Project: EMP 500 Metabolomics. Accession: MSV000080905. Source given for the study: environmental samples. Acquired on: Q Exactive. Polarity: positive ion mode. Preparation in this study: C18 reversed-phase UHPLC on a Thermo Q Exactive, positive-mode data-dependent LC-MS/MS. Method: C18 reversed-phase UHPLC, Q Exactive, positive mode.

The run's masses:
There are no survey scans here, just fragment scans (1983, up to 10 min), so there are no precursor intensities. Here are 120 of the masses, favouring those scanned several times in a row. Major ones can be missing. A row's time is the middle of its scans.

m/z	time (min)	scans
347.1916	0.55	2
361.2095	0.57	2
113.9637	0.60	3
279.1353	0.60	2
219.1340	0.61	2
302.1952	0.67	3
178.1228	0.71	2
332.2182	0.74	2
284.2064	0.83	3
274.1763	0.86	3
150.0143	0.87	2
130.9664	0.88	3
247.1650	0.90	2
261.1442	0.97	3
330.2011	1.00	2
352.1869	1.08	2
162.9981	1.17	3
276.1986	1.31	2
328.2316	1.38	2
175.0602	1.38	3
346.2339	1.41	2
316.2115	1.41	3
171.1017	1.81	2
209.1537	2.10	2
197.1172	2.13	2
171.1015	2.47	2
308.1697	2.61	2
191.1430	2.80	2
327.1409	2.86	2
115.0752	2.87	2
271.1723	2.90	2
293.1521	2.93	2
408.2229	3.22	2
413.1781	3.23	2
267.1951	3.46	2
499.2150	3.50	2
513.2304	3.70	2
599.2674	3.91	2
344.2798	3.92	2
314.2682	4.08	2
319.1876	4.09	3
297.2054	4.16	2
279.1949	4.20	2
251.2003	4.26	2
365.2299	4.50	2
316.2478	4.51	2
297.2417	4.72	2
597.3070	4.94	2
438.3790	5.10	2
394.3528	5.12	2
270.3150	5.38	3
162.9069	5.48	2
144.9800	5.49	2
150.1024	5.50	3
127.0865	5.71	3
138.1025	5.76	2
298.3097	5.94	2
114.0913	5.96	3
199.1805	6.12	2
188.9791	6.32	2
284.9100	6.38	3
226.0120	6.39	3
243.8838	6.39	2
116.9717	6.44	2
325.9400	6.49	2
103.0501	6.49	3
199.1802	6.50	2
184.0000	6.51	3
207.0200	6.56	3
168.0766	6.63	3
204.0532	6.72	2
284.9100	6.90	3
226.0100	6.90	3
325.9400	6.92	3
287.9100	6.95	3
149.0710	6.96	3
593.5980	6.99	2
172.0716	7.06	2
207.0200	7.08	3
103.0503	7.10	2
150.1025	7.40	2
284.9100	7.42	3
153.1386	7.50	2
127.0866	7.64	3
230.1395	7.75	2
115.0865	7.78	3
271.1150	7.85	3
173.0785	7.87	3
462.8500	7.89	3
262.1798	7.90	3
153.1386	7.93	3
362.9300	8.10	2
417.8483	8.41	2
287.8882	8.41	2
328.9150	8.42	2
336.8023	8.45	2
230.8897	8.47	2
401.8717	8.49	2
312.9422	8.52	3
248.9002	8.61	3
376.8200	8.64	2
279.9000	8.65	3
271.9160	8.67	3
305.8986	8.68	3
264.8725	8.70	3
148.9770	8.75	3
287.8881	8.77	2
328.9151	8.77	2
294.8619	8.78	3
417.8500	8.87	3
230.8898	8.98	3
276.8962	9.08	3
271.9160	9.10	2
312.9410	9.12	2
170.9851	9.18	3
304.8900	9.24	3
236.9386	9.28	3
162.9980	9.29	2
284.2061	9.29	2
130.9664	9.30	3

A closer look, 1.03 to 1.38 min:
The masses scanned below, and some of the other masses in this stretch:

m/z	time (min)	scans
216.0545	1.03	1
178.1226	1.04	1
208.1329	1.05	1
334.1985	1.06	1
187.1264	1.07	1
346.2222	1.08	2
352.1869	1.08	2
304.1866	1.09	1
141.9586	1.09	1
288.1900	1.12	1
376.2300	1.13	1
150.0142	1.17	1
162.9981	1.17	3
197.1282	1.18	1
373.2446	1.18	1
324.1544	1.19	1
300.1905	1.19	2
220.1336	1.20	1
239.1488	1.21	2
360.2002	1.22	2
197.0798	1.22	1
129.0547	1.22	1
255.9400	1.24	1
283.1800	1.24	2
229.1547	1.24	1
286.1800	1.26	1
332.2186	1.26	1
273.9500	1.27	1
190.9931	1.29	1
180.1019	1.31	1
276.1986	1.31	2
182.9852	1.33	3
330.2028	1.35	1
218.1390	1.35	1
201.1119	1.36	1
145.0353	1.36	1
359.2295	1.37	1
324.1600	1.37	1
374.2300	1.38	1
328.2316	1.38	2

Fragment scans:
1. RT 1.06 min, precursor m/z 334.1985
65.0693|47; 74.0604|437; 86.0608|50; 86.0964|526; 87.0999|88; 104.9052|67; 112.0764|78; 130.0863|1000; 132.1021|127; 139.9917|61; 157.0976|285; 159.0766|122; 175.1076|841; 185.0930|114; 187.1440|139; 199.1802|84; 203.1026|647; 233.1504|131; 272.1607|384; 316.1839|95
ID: [M+H]+ of C14H27N3O6; a weak lead is Thr-Thr-Leu, CC(C)CC(NC(=O)C(NC(=O)C(N)C(C)O)C(C)O)C(=O)O or something close to it.
Candidates for C14H27N3O6 [M+H]+, with the chance of each:
  Thr-Thr-Leu, CC(C)CC(NC(=O)C(NC(=O)C(N)C(C)O)C(C)O)C(=O)O 0.15
  Thr-Thr-Ile, CCC(C)C(NC(=O)C(NC(=O)C(N)C(C)O)C(C)O)C(=O)O 0.11
  other 0.74
Peaks:
  272.1607: C12H22N3O4+ (loss of C2H6O2)
  233.1504: C10H21N2O4+
  203.1026: C8H15N2O4+
  199.1802: C11H23N2O+
  187.1440: C9H19N2O2+
  185.0930: C8H13N2O3+
  175.1076: C7H15N2O3+
  159.0766: C6H11N2O3+
  157.0976: C7H13N2O2+
  132.1021: C6H14NO2+
  130.0863: C6H12NO2+
  112.0764: C6H10NO+
  86.0964: C5H12N+
  86.0608: C4H8NO+
  74.0604: C3H8NO+

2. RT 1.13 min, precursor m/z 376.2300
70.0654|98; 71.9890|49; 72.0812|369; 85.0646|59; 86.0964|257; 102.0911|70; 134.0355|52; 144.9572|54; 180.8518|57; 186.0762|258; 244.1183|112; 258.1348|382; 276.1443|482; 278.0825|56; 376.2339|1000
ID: By mass alone: 86.0964 C5H12N+, 72.0812 C4H10N+, 70.0654 C4H8N+. Commonly read as 86.0964 (leucine or isoleucine immonium), 70.0654 (proline immonium), though other structures fit.

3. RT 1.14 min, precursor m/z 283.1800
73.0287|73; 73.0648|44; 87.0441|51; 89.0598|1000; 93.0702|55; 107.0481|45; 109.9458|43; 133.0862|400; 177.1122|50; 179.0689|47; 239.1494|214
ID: Tentative formulas, best first: C10H27N4O3S+, score 0.49. By mass alone: 133.0862 C6H13O3+, 93.0702 C7H9+, 89.0598 C4H9O2+, 73.0287 C3H5O2+. Commonly read as 133.0862 (polyethylene glycol unit), 89.0598 (polyethylene glycol unit), though other structures fit.

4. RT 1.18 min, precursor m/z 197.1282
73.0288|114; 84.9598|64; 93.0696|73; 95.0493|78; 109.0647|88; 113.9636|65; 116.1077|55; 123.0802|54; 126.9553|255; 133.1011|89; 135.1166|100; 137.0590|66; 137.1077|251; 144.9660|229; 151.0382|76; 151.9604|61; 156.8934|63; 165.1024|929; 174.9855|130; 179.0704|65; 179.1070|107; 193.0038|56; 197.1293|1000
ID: Best ion formula, uncertain: C10H17N2O2+.
Peaks:
  197.1293: C10H17N2O2+ precursor
  165.1024: C9H13N2O+ (loss of CH4O)
  137.1077: C8H13N2+ (loss of C2H4O2)
  137.0590: C8H9O2+ (loss of C2H8N2)
  123.0802: C8H11O+ (loss of C2H6N2O)
  116.1077: C6H14NO+ (loss of C4H3NO)
  109.0647: C7H9O+ (loss of C3H8N2O)
  95.0493: C6H7O+
  93.0696: C7H9+
  73.0288: C3H5O2+

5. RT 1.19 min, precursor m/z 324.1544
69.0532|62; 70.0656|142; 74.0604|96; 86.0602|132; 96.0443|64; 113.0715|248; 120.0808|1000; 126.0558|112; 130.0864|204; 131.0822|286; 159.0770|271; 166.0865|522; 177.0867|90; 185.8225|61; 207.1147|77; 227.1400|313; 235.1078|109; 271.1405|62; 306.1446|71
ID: [M+H]+ of C15H21N3O5; a weak lead is Gly-Thr-Phe, CC(O)C(NC(=O)CN)C(=O)NC(Cc1ccccc1)C(=O)O or something close to it.
Peaks:
  306.1446: C15H20N3O4+ (loss of H2O)
  235.1078: C12H15N2O3+ (loss of C3H7NO2)
  227.1400: C11H19N2O3+ (loss of C4H3NO2)
  177.0867: C6H13N2O4+
  166.0865: C9H12NO2+
  159.0770: C6H11N2O3+
  131.0822: C5H11N2O2+
  130.0864: C6H12NO2+
  126.0558: C6H8NO2+
  120.0808: C8H10N+
  113.0715: C5H9N2O+
  96.0443: C5H6NO+
  86.0602: C4H8NO+
  74.0604: C3H8NO+
  70.0656: C4H8N+

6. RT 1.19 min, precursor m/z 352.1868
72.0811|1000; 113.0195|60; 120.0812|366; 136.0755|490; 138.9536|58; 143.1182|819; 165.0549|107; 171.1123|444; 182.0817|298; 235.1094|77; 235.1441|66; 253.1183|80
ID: Ion C17H26N3O5+, likely [M+H]+ of C17H25N3O5; structure open.
Candidates for C17H25N3O5 [M+H]+, with the chance of each:
  Ala-Val-Tyr, CC(N)C(=O)NC(C(=O)NC(Cc1ccc(O)cc1)C(=O)O)C(C)C 0.51
  Val-Ala-Tyr, CC(NC(=O)C(N)C(C)C)C(=O)NC(Cc1ccc(O)cc1)C(=O)O 0.10
  Gly-Leu-Tyr, CC(C)CC(NC(=O)CN)C(=O)NC(Cc1ccc(O)cc1)C(=O)O 0.08
  other 0.31
Peaks:
  253.1183: C12H17N2O4+ (loss of C5H9NO)
  235.1441: C13H19N2O2+
  182.0817: C9H12NO3+
  171.1123: C8H15N2O2+
  165.0549: C9H9O3+
  143.1182: C7H15N2O+
  136.0755: C8H10NO+
  120.0812: C8H10N+
  72.0811: C4H10N+

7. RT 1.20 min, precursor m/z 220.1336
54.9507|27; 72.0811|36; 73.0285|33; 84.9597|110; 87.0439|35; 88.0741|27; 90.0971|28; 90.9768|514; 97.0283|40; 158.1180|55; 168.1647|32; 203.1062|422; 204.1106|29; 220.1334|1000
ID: Best ion formula, uncertain: C13H18NO2+. This scan alone may not settle the call.

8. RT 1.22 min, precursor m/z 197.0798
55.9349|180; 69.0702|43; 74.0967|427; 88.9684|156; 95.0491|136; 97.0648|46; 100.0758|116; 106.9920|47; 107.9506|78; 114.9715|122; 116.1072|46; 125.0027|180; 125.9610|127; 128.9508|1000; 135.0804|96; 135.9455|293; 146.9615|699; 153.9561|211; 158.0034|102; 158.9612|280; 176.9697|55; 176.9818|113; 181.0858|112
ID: Best ion formula, uncertain: C10H13O4+. The call may need more than this one scan. Much of the strong signal is not assigned to this ion.

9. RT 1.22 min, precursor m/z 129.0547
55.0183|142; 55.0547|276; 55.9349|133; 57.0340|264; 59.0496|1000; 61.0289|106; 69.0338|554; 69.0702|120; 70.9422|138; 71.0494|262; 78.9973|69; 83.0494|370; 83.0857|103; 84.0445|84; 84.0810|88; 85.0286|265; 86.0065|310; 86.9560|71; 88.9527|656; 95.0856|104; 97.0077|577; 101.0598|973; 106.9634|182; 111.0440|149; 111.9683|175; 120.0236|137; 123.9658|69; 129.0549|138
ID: Ion C6H9O3+, likely [M+H]+ of C6H8O3; structure open.
Candidates for C6H8O3 [M+H]+, with the chance of each:
  4-methoxy-2-methyl-2H-furan-5-one, COC1=CC(C)OC1=O 0.08
  COC1=C(C)OCC1=O (in silico) 0.06
  other 0.86
Peaks:
  129.0549: C6H9O3+ precursor
  111.0440: C6H7O2+ (loss of H2O)
  101.0598: C5H9O2+ (loss of CO)
  85.0286: C4H5O2+ (loss of C2H4O)
  83.0494: C5H7O+ (loss of CH2O2)
  71.0494: C4H7O+ (loss of C2H2O2)
  69.0338: C4H5O+ (loss of C2H4O2)
  61.0289: C2H5O2+ (loss of C4H4O)
  59.0496: C3H7O+ (loss of C3H2O2)
  57.0340: C3H5O+ (loss of C3H4O2)
  55.0547: C4H7+ (loss of C2H2O3)
  55.0183: C3H3O+ (loss of C3H6O2)

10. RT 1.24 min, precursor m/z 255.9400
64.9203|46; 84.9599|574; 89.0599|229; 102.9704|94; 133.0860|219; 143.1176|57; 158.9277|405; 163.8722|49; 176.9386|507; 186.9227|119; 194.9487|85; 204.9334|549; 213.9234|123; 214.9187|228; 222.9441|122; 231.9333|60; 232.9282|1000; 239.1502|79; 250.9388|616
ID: Reads as inorganic or metal-containing ion.

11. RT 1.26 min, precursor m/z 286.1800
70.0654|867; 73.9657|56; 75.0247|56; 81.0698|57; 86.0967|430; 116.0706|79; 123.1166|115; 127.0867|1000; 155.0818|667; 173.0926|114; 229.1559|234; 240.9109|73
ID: By mass alone: 123.1166 C9H15+, 116.0706 C5H10NO2+, 86.0967 C5H12N+, 81.0698 C6H9+, 70.0654 C4H8N+. Commonly read as 86.0967 (leucine or isoleucine immonium), 70.0654 (proline immonium), though other structures fit.

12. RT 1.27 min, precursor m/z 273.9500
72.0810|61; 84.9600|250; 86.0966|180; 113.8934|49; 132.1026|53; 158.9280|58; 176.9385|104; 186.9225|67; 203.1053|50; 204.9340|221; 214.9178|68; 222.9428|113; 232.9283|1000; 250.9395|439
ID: Reads as inorganic or metal-containing ion.

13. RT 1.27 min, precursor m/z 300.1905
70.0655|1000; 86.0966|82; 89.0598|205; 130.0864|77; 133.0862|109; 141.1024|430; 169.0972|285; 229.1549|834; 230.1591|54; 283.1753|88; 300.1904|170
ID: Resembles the [M+H]+ spectrum of diprotin A (CCC(C)C(N)C(=O)N1CCCC1C(=O)NC(C(=O)O)C(C)CC, m/z 342.2387); the precursor differs by -C3H6. Likely C14H25N3O4, observed as [M+H]+. The formula is firmer than the structure.
Peaks:
  300.1904: C14H26N3O4+ precursor
  229.1549: C11H21N2O3+ (loss of C3H5NO)
  169.0972: C8H13N2O2+
  141.1024: C7H13N2O+
  86.0966: C5H12N+
  70.0655: C4H8N+

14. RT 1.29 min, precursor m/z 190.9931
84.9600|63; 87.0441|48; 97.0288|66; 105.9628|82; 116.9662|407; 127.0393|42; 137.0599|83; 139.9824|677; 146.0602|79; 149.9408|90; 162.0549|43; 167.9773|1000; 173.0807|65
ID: Reads as inorganic or metal-containing ion.

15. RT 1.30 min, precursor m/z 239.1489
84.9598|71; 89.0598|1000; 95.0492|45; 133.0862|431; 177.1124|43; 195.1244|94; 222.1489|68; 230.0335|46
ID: [M+H]+ of C10H22O6; probably pentaethylene glycol, OCCOCCOCCOCCOCCO or a near isomer.
Candidates for C10H22O6 [M+H]+, with the chance of each:
  pentaethylene glycol, OCCOCCOCCOCCOCCO 0.42
  other 0.58
Peaks:
  177.1124: C8H17O4+ (loss of C2H6O2)
  133.0862: C6H13O3+
  95.0492: C6H7O+
  89.0598: C4H9O2+

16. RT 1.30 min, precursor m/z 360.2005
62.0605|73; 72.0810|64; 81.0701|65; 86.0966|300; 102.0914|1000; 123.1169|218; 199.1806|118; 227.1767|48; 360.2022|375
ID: Ion C17H30NO7+, likely [M+H]+ of C17H29NO7; structure open.
Candidates for C17H29NO7 [M+H]+, with the chance of each:
  CC1(C)CC(OC(=O)CC(CC(=O)O)C(=O)O)CC(C)(C)N1CCO (in silico) 0.13
  other 0.87
Peaks:
  360.2022: C17H30NO7+ precursor
  123.1169: C9H15+
  102.0914: C5H12NO+
  86.0966: C5H12N+
  81.0701: C6H9+
  72.0810: C4H10N+
  62.0605: C2H8NO+

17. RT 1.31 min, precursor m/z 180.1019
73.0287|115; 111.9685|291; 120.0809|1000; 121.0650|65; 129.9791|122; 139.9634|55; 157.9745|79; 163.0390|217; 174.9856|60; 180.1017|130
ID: Best structure, with high confidence: Methyl l-phenylalaninate, COC(=O)C(N)Cc1ccccc1 (C10H13NO2, [M+H]+).
Candidates for C10H13NO2 [M+H]+, with the chance of each:
  Methyl l-phenylalaninate, COC(=O)C(N)Cc1ccccc1 0.95
  other 0.05
Peaks:
  180.1017: C10H14NO2+ precursor
  121.0650: C8H9O+ (loss of C2H5NO)
  120.0809: C8H10N+ phenylalanine immonium
  73.0287: C3H5O2+

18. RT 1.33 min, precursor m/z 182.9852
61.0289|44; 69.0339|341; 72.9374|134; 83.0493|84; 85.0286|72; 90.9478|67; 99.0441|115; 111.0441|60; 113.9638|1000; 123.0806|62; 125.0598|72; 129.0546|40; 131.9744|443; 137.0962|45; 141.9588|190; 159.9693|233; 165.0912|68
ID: Reads as inorganic or metal-containing ion.

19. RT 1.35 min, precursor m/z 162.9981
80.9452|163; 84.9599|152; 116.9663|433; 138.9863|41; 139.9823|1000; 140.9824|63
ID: Reads as inorganic or metal-containing ion.

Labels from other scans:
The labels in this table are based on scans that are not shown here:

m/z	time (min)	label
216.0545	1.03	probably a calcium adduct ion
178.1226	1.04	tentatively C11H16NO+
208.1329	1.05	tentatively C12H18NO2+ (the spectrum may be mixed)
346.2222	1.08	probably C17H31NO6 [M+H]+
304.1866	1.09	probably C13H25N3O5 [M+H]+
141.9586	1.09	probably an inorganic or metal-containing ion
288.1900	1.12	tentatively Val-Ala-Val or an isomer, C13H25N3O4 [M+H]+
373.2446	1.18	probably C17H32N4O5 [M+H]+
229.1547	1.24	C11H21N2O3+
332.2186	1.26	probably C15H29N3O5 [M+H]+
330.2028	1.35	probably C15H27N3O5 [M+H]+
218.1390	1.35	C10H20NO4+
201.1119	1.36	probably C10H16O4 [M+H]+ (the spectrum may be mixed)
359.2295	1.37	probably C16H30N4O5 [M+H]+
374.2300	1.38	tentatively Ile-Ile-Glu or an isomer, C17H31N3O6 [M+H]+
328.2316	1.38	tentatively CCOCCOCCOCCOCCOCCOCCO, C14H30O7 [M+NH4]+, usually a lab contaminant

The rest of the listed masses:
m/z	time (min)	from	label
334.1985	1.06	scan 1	tentatively Thr-Thr-Leu or an isomer, C14H27N3O6 [M+H]+
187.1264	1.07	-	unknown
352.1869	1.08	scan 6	probably C17H25N3O5 [M+H]+
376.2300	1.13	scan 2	unknown
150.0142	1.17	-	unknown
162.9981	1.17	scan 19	probably an inorganic or metal-containing ion
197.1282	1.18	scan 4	tentatively C10H17N2O2+
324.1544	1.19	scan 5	tentatively Gly-Thr-Phe or an isomer, C15H21N3O5 [M+H]+
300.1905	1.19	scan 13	probably C14H25N3O4 [M+H]+
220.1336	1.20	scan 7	tentatively C13H18NO2+
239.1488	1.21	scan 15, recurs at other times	likely pentaethylene glycol or an isomer, C10H22O6 [M+H]+, usually a lab contaminant (perhaps background, or a peak's tail)
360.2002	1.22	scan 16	probably C17H29NO7 [M+H]+
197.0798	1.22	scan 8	tentatively C10H13O4+ (the spectrum may be mixed)
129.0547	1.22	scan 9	probably C6H8O3 [M+H]+
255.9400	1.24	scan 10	probably an inorganic or metal-containing ion
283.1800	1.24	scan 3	unknown
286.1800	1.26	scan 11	unknown
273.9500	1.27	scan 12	probably an inorganic or metal-containing ion
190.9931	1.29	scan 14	probably an inorganic or metal-containing ion
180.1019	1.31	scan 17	Methyl l-phenylalaninate, C10H13NO2 [M+H]+
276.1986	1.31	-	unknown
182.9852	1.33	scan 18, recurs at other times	probably an inorganic or metal-containing ion (perhaps background, or a peak's tail)
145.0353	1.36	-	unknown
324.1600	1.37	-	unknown